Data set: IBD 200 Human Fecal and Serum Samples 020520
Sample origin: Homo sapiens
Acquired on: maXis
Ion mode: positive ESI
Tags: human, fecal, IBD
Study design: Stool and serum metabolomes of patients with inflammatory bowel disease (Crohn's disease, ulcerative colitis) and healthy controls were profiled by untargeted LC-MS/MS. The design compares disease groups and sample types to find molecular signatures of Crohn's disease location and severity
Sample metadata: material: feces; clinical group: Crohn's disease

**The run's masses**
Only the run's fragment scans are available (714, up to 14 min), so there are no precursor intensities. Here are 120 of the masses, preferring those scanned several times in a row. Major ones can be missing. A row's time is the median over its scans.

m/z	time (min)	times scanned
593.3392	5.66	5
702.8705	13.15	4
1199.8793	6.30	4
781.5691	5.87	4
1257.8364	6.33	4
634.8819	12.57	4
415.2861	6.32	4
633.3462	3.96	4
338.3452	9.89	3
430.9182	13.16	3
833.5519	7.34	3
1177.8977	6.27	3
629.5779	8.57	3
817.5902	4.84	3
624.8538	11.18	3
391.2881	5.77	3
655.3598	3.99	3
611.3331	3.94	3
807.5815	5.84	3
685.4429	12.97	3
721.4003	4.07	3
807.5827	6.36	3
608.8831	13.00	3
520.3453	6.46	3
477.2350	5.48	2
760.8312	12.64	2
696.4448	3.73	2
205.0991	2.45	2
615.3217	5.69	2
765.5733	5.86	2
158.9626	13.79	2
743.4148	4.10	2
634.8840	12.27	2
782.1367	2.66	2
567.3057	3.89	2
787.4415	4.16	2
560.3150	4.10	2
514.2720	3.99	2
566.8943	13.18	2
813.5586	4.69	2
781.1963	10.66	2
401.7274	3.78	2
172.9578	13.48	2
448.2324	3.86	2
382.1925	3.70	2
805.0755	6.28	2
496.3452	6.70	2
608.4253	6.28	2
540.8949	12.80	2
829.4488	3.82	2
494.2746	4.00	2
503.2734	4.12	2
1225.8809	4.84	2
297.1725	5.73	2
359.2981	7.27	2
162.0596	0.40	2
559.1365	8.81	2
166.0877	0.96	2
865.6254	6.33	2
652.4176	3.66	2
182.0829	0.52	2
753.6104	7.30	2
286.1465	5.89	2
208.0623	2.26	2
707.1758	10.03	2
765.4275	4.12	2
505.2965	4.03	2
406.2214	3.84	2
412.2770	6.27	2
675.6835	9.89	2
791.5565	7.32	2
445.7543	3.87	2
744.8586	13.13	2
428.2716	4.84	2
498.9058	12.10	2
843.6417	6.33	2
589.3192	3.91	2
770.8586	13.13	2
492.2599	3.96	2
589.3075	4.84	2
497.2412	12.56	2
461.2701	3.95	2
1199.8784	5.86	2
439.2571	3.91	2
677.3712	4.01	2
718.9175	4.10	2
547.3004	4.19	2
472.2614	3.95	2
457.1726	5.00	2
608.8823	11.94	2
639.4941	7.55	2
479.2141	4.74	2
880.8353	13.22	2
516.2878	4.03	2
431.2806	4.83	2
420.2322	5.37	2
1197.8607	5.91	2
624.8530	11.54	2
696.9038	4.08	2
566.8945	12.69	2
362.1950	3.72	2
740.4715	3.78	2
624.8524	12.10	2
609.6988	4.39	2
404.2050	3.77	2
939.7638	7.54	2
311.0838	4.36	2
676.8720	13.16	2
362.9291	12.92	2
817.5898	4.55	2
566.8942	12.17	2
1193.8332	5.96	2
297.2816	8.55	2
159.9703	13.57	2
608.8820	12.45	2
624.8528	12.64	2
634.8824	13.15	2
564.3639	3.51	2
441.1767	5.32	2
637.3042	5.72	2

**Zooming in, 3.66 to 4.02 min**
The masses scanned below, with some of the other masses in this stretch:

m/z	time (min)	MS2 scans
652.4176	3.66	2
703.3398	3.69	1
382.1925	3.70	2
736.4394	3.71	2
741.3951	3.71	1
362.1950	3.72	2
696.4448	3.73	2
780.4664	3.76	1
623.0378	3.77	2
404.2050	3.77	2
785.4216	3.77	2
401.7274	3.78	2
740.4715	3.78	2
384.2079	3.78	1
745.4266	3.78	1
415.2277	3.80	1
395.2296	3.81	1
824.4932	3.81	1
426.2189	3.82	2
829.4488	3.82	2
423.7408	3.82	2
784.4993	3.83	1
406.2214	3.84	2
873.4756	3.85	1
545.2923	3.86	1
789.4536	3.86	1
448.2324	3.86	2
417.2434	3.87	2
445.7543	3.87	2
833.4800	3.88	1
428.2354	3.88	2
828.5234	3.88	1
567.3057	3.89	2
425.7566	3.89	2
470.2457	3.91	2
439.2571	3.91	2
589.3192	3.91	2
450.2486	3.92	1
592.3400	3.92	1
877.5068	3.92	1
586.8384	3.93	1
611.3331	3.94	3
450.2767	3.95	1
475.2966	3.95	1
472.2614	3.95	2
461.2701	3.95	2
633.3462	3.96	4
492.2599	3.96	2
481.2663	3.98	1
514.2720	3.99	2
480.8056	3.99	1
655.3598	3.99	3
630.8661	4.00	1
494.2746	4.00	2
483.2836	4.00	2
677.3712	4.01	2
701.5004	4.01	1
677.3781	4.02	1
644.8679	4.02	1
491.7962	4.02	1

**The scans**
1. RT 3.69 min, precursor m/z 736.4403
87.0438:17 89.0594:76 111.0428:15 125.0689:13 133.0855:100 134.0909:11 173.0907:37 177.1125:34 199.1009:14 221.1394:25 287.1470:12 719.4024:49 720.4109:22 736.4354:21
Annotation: Small ions: 133.0855 C6H13O3+, 89.0594 C4H9O2+, 87.0438 C4H7O2+.

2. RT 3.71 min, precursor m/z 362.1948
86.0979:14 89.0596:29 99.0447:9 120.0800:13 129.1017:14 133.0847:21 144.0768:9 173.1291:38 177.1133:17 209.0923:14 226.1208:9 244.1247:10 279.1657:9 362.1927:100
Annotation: Small ions: 144.0768 C5H10N3O2+, 129.1017 C6H13N2O+, 89.0596 C4H9O2+.

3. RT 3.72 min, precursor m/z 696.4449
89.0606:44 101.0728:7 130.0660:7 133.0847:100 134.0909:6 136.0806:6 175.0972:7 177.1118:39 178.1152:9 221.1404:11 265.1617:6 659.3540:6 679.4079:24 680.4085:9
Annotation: Ion formula probably C30H66NO16+. A better scan would help confirm this.

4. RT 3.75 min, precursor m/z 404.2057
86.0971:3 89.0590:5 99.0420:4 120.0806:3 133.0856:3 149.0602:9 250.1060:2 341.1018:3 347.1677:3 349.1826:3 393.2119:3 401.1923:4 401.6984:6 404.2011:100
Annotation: Small ions: 133.0856 C6H13O3+, 120.0806 C8H10N+.

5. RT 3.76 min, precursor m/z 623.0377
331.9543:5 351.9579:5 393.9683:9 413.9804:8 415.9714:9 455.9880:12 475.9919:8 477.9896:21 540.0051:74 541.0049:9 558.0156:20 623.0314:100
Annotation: Likely inorganic or metal-containing ion. A better scan would help confirm this.

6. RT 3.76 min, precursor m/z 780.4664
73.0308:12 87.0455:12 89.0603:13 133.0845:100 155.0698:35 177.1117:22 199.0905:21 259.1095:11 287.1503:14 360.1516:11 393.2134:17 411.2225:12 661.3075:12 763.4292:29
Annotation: Small ions: 155.0698 C8H11O3+.

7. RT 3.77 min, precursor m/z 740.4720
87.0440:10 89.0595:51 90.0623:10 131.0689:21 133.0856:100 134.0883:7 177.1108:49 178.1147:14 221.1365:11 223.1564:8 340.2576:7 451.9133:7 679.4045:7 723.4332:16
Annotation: Tentatively HO-PEG16-OH, OCCOCCOCCOCCOCCOCCOCCOCCOCCOCCOCCOCCOCCOCCOCCOCCO (C32H66O17, [M+NH4]+). Class: Organooxygen compounds. A better scan would help confirm this.
Fragment ions: 87.0440 C4H7O2+ | 89.0595 C4H9O2+ | 133.0856 C6H13O3+
Chance of each structure for C32H66O17 [M+NH4]+: HO-PEG16-OH, OCCOCCOCCOCCOCCOCCOCCOCCOCCOCCOCCOCCOCCOCCOCCOCCO (56%) | other (44%)

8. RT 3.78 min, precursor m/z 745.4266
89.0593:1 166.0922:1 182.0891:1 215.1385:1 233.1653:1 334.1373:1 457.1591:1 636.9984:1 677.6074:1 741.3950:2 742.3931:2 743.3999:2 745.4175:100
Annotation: Elutes with scan 7, and together they fit one molecule, C32H66O17, as [M+NH4]+ there and [M+Na]+ here. So this ion is probably C32H66NaO17+.

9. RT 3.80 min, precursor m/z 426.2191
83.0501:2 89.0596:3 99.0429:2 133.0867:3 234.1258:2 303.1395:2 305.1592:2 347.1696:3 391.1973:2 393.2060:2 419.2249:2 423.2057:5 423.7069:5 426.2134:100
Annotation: Small ions: 89.0596 C4H9O2+.

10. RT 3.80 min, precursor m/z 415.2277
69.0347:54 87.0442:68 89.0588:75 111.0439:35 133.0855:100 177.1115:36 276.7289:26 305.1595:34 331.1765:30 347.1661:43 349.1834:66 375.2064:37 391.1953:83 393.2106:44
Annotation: Small ions: 133.0855 C6H13O3+, 111.0439 C6H7O2+, 87.0442 C4H7O2+.

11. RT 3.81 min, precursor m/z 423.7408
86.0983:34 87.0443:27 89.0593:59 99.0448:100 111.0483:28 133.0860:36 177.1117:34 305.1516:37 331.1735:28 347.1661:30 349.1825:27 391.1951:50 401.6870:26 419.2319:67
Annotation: Small ions: 133.0860 C6H13O3+, 89.0593 C4H9O2+, 87.0443 C4H7O2+.

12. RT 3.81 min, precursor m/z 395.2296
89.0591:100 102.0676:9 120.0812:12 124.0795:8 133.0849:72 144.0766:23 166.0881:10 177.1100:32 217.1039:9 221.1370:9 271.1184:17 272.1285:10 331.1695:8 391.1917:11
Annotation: Reads as magnesium adduct ion (MgC18H33N3O5+).

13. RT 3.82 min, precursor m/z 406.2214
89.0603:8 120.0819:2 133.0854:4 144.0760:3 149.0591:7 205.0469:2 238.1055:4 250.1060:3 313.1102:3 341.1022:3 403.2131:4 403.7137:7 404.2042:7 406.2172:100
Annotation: Small ions: 133.0854 C6H13O3+.

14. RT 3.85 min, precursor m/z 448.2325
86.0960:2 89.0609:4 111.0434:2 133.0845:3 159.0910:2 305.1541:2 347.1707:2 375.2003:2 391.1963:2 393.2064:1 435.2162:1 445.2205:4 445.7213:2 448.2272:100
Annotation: Small ions: 86.0960 C5H12N+.

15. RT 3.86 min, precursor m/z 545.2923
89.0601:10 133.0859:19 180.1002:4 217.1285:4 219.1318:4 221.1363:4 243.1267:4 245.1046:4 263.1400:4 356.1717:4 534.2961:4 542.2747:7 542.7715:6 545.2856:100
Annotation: Small ions: 133.0859 C6H13O3+, 89.0601 C4H9O2+.

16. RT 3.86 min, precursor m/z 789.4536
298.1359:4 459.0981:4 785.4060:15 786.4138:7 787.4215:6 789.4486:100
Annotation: Ion formula probably C34H70NaO18+. A better scan would help confirm this.

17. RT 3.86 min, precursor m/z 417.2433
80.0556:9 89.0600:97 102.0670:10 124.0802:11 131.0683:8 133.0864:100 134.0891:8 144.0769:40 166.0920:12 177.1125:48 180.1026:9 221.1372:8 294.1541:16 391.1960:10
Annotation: Reads as magnesium adduct ion (MgC13H37N4O9+).

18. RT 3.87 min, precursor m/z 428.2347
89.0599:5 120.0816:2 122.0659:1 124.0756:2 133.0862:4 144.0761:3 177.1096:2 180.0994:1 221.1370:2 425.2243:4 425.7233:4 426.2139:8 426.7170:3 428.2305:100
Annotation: Ion formula probably C22H30N5O4+. A better scan would help confirm this.

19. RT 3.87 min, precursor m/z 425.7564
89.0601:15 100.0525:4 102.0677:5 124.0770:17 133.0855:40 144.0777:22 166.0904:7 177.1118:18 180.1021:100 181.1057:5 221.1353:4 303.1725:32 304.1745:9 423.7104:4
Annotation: Small ions: 133.0855 C6H13O3+, 89.0601 C4H9O2+.

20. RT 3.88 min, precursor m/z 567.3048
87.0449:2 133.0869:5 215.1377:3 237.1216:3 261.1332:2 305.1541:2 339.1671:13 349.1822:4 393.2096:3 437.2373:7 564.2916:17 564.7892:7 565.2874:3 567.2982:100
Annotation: Unassigned.

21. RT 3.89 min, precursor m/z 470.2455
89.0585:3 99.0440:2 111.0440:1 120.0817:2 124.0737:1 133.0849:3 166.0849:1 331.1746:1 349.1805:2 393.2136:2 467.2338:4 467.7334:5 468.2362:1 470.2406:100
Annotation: Small ions: 111.0440 C6H7O2+, 99.0440 C5H7O2+.

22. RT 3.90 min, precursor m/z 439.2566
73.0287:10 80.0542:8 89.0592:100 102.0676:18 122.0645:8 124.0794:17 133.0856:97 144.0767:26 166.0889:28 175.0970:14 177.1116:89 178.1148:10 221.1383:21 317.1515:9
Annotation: Small ions: 144.0767 C5H10N3O2+, 133.0856 C6H13O3+, 73.0287 C3H5O2+.

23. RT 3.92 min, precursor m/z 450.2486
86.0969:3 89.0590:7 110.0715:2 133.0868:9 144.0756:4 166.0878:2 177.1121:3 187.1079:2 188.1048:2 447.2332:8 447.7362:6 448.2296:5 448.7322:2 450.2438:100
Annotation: Small ions: 110.0715 C5H8N3+.

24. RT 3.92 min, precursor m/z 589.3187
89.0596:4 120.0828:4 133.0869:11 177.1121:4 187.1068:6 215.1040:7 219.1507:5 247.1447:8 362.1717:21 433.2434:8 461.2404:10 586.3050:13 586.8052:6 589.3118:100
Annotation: Small ions: 89.0596 C4H9O2+.

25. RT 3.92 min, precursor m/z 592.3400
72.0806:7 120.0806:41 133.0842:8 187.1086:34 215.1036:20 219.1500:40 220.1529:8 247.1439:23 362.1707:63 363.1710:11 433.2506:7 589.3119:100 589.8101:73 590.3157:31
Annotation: Composition C29H46N5O8+; not identified further. A better scan would help confirm this.

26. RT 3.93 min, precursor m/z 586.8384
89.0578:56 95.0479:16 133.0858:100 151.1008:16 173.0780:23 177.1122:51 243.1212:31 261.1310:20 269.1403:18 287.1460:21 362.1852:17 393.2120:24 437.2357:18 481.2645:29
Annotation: Small ions: 133.0858 C6H13O3+.

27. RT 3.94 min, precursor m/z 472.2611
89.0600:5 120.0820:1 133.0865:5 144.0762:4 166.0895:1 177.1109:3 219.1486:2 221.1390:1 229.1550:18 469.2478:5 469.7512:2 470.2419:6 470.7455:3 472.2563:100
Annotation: Small ions: 144.0762 C5H10N3O2+, 89.0600 C4H9O2+.

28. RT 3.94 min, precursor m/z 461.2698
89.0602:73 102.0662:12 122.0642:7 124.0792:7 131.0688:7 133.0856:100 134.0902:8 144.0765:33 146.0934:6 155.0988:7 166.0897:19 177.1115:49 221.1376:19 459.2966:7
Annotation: Small ions: 144.0765 C5H10N3O2+, 133.0856 C6H13O3+, 102.0662 C3H8N3O+.

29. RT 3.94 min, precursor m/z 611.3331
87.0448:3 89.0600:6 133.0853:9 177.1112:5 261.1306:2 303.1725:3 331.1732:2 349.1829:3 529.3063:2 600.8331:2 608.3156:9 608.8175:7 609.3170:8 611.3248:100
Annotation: Small ions: 89.0600 C4H9O2+.

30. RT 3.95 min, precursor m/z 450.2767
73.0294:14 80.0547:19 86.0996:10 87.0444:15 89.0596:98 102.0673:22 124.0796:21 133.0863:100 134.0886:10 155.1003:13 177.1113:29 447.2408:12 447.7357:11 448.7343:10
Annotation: Small ions: 133.0863 C6H13O3+, 89.0596 C4H9O2+, 87.0444 C4H7O2+.

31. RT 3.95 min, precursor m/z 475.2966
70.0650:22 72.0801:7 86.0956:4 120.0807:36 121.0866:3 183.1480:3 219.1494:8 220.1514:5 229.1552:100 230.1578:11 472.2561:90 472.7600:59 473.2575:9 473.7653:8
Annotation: C25H39N4O5+; most likely C25H38N4O5 as [M+H]+. No structure assigned. Much of the strong signal is not assigned to this ion.

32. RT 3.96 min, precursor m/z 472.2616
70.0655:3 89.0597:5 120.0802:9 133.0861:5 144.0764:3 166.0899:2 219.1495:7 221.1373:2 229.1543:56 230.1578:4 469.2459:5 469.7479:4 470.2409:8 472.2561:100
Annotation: Small ions: 144.0764 C5H10N3O2+, 133.0861 C6H13O3+, 89.0597 C4H9O2+, 70.0655 C4H8N+.

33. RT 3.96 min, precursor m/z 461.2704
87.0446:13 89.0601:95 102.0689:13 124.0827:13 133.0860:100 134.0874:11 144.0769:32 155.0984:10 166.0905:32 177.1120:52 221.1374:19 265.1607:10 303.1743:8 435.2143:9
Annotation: Small ions: 144.0769 C5H10N3O2+, 133.0860 C6H13O3+.

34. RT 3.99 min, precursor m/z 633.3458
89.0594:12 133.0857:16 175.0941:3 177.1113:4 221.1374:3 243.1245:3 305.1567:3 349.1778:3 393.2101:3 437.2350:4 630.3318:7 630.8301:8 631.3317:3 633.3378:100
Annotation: Small ions: 133.0857 C6H13O3+, 89.0594 C4H9O2+.

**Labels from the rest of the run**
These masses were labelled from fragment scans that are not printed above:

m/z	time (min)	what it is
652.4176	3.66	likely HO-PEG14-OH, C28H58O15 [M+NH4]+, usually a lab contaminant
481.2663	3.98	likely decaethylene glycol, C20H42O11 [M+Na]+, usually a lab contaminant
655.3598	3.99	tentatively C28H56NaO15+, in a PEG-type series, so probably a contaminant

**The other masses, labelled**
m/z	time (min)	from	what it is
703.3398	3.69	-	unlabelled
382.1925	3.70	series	probably an ethoxylated polymer, one of a series 44.026 Da apart in neutral mass
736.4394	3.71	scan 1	unlabelled
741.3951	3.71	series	probably an ethoxylated polymer, one of a series 44.026 Da apart in neutral mass
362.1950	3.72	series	probably an ethoxylated polymer, one of a series 44.026 Da apart in neutral mass
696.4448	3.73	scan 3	tentatively C30H66NO16+, in a PEG-type series, so probably a contaminant
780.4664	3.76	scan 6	unlabelled
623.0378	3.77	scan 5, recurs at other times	probably an inorganic or metal-containing ion (perhaps background, or a peak's tail)
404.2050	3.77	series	probably an ethoxylated polymer, one of a series 44.026 Da apart in neutral mass
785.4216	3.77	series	probably an ethoxylated polymer, one of a series 44.026 Da apart in neutral mass
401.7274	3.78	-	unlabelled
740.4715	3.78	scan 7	tentatively HO-PEG16-OH, C32H66O17 [M+NH4]+, usually a lab contaminant
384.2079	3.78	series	probably an ethoxylated polymer, one of a series 44.026 Da apart in neutral mass
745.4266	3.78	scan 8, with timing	probably [M+Na]+ of the molecule that gives 740.4715 (tentatively HO-PEG16-OH), usually a lab contaminant
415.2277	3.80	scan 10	unlabelled
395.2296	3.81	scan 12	probably a magnesium adduct ion, in a PEG-type series, so probably a contaminant
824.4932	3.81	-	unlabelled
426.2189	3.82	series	probably an ethoxylated polymer, one of a series 44.026 Da apart in neutral mass
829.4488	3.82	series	probably an ethoxylated polymer, one of a series 44.026 Da apart in neutral mass
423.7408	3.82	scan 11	unlabelled
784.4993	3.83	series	probably an ethoxylated polymer, one of a series 44.026 Da apart in neutral mass
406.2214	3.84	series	probably an ethoxylated polymer, one of a series 44.026 Da apart in neutral mass
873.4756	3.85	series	probably an ethoxylated polymer, one of a series 44.026 Da apart in neutral mass
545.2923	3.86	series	probably an ethoxylated polymer, one of a series 44.026 Da apart in neutral mass
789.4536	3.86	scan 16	tentatively C34H70NaO18+
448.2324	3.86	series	probably an ethoxylated polymer, one of a series 44.026 Da apart in neutral mass
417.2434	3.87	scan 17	probably a magnesium adduct ion, in a PEG-type series, so probably a contaminant
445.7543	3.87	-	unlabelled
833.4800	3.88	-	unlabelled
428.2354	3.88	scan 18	tentatively C22H30N5O4+
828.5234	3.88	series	probably an ethoxylated polymer, one of a series 44.026 Da apart in neutral mass
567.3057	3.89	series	probably an ethoxylated polymer, one of a series 44.026 Da apart in neutral mass
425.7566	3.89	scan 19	unlabelled
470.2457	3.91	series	probably an ethoxylated polymer, one of a series 44.026 Da apart in neutral mass
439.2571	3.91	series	probably an ethoxylated polymer, one of a series 44.026 Da apart in neutral mass
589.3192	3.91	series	probably an ethoxylated polymer, one of a series 44.026 Da apart in neutral mass
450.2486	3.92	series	probably an ethoxylated polymer, one of a series 44.026 Da apart in neutral mass
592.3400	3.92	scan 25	probably C29H46N5O8+
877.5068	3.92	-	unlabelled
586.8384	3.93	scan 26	unlabelled
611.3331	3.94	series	probably an ethoxylated polymer, one of a series 44.026 Da apart in neutral mass
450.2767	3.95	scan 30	unlabelled
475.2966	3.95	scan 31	probably C25H38N4O5 [M+H]+ (the spectrum may be mixed)
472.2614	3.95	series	probably an ethoxylated polymer, one of a series 44.026 Da apart in neutral mass
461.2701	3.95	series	probably an ethoxylated polymer, one of a series 44.026 Da apart in neutral mass
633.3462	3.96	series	probably an ethoxylated polymer, one of a series 44.026 Da apart in neutral mass
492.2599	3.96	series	probably an ethoxylated polymer, one of a series 44.026 Da apart in neutral mass
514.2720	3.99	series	probably an ethoxylated polymer, one of a series 44.026 Da apart in neutral mass
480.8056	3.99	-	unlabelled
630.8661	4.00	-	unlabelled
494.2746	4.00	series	probably an ethoxylated polymer, one of a series 44.026 Da apart in neutral mass
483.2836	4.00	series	probably an ethoxylated polymer, one of a series 44.026 Da apart in neutral mass
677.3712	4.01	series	probably an ethoxylated polymer, one of a series 44.026 Da apart in neutral mass
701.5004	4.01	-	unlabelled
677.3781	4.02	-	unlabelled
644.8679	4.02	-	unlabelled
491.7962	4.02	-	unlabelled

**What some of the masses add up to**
- At 3.78 min, 2 masses probably come from one molecule, tentatively HO-PEG16-OH (C32H66O17), usually a lab contaminant: 740.4715 [M+NH4]+ and 745.4266 [M+Na]+.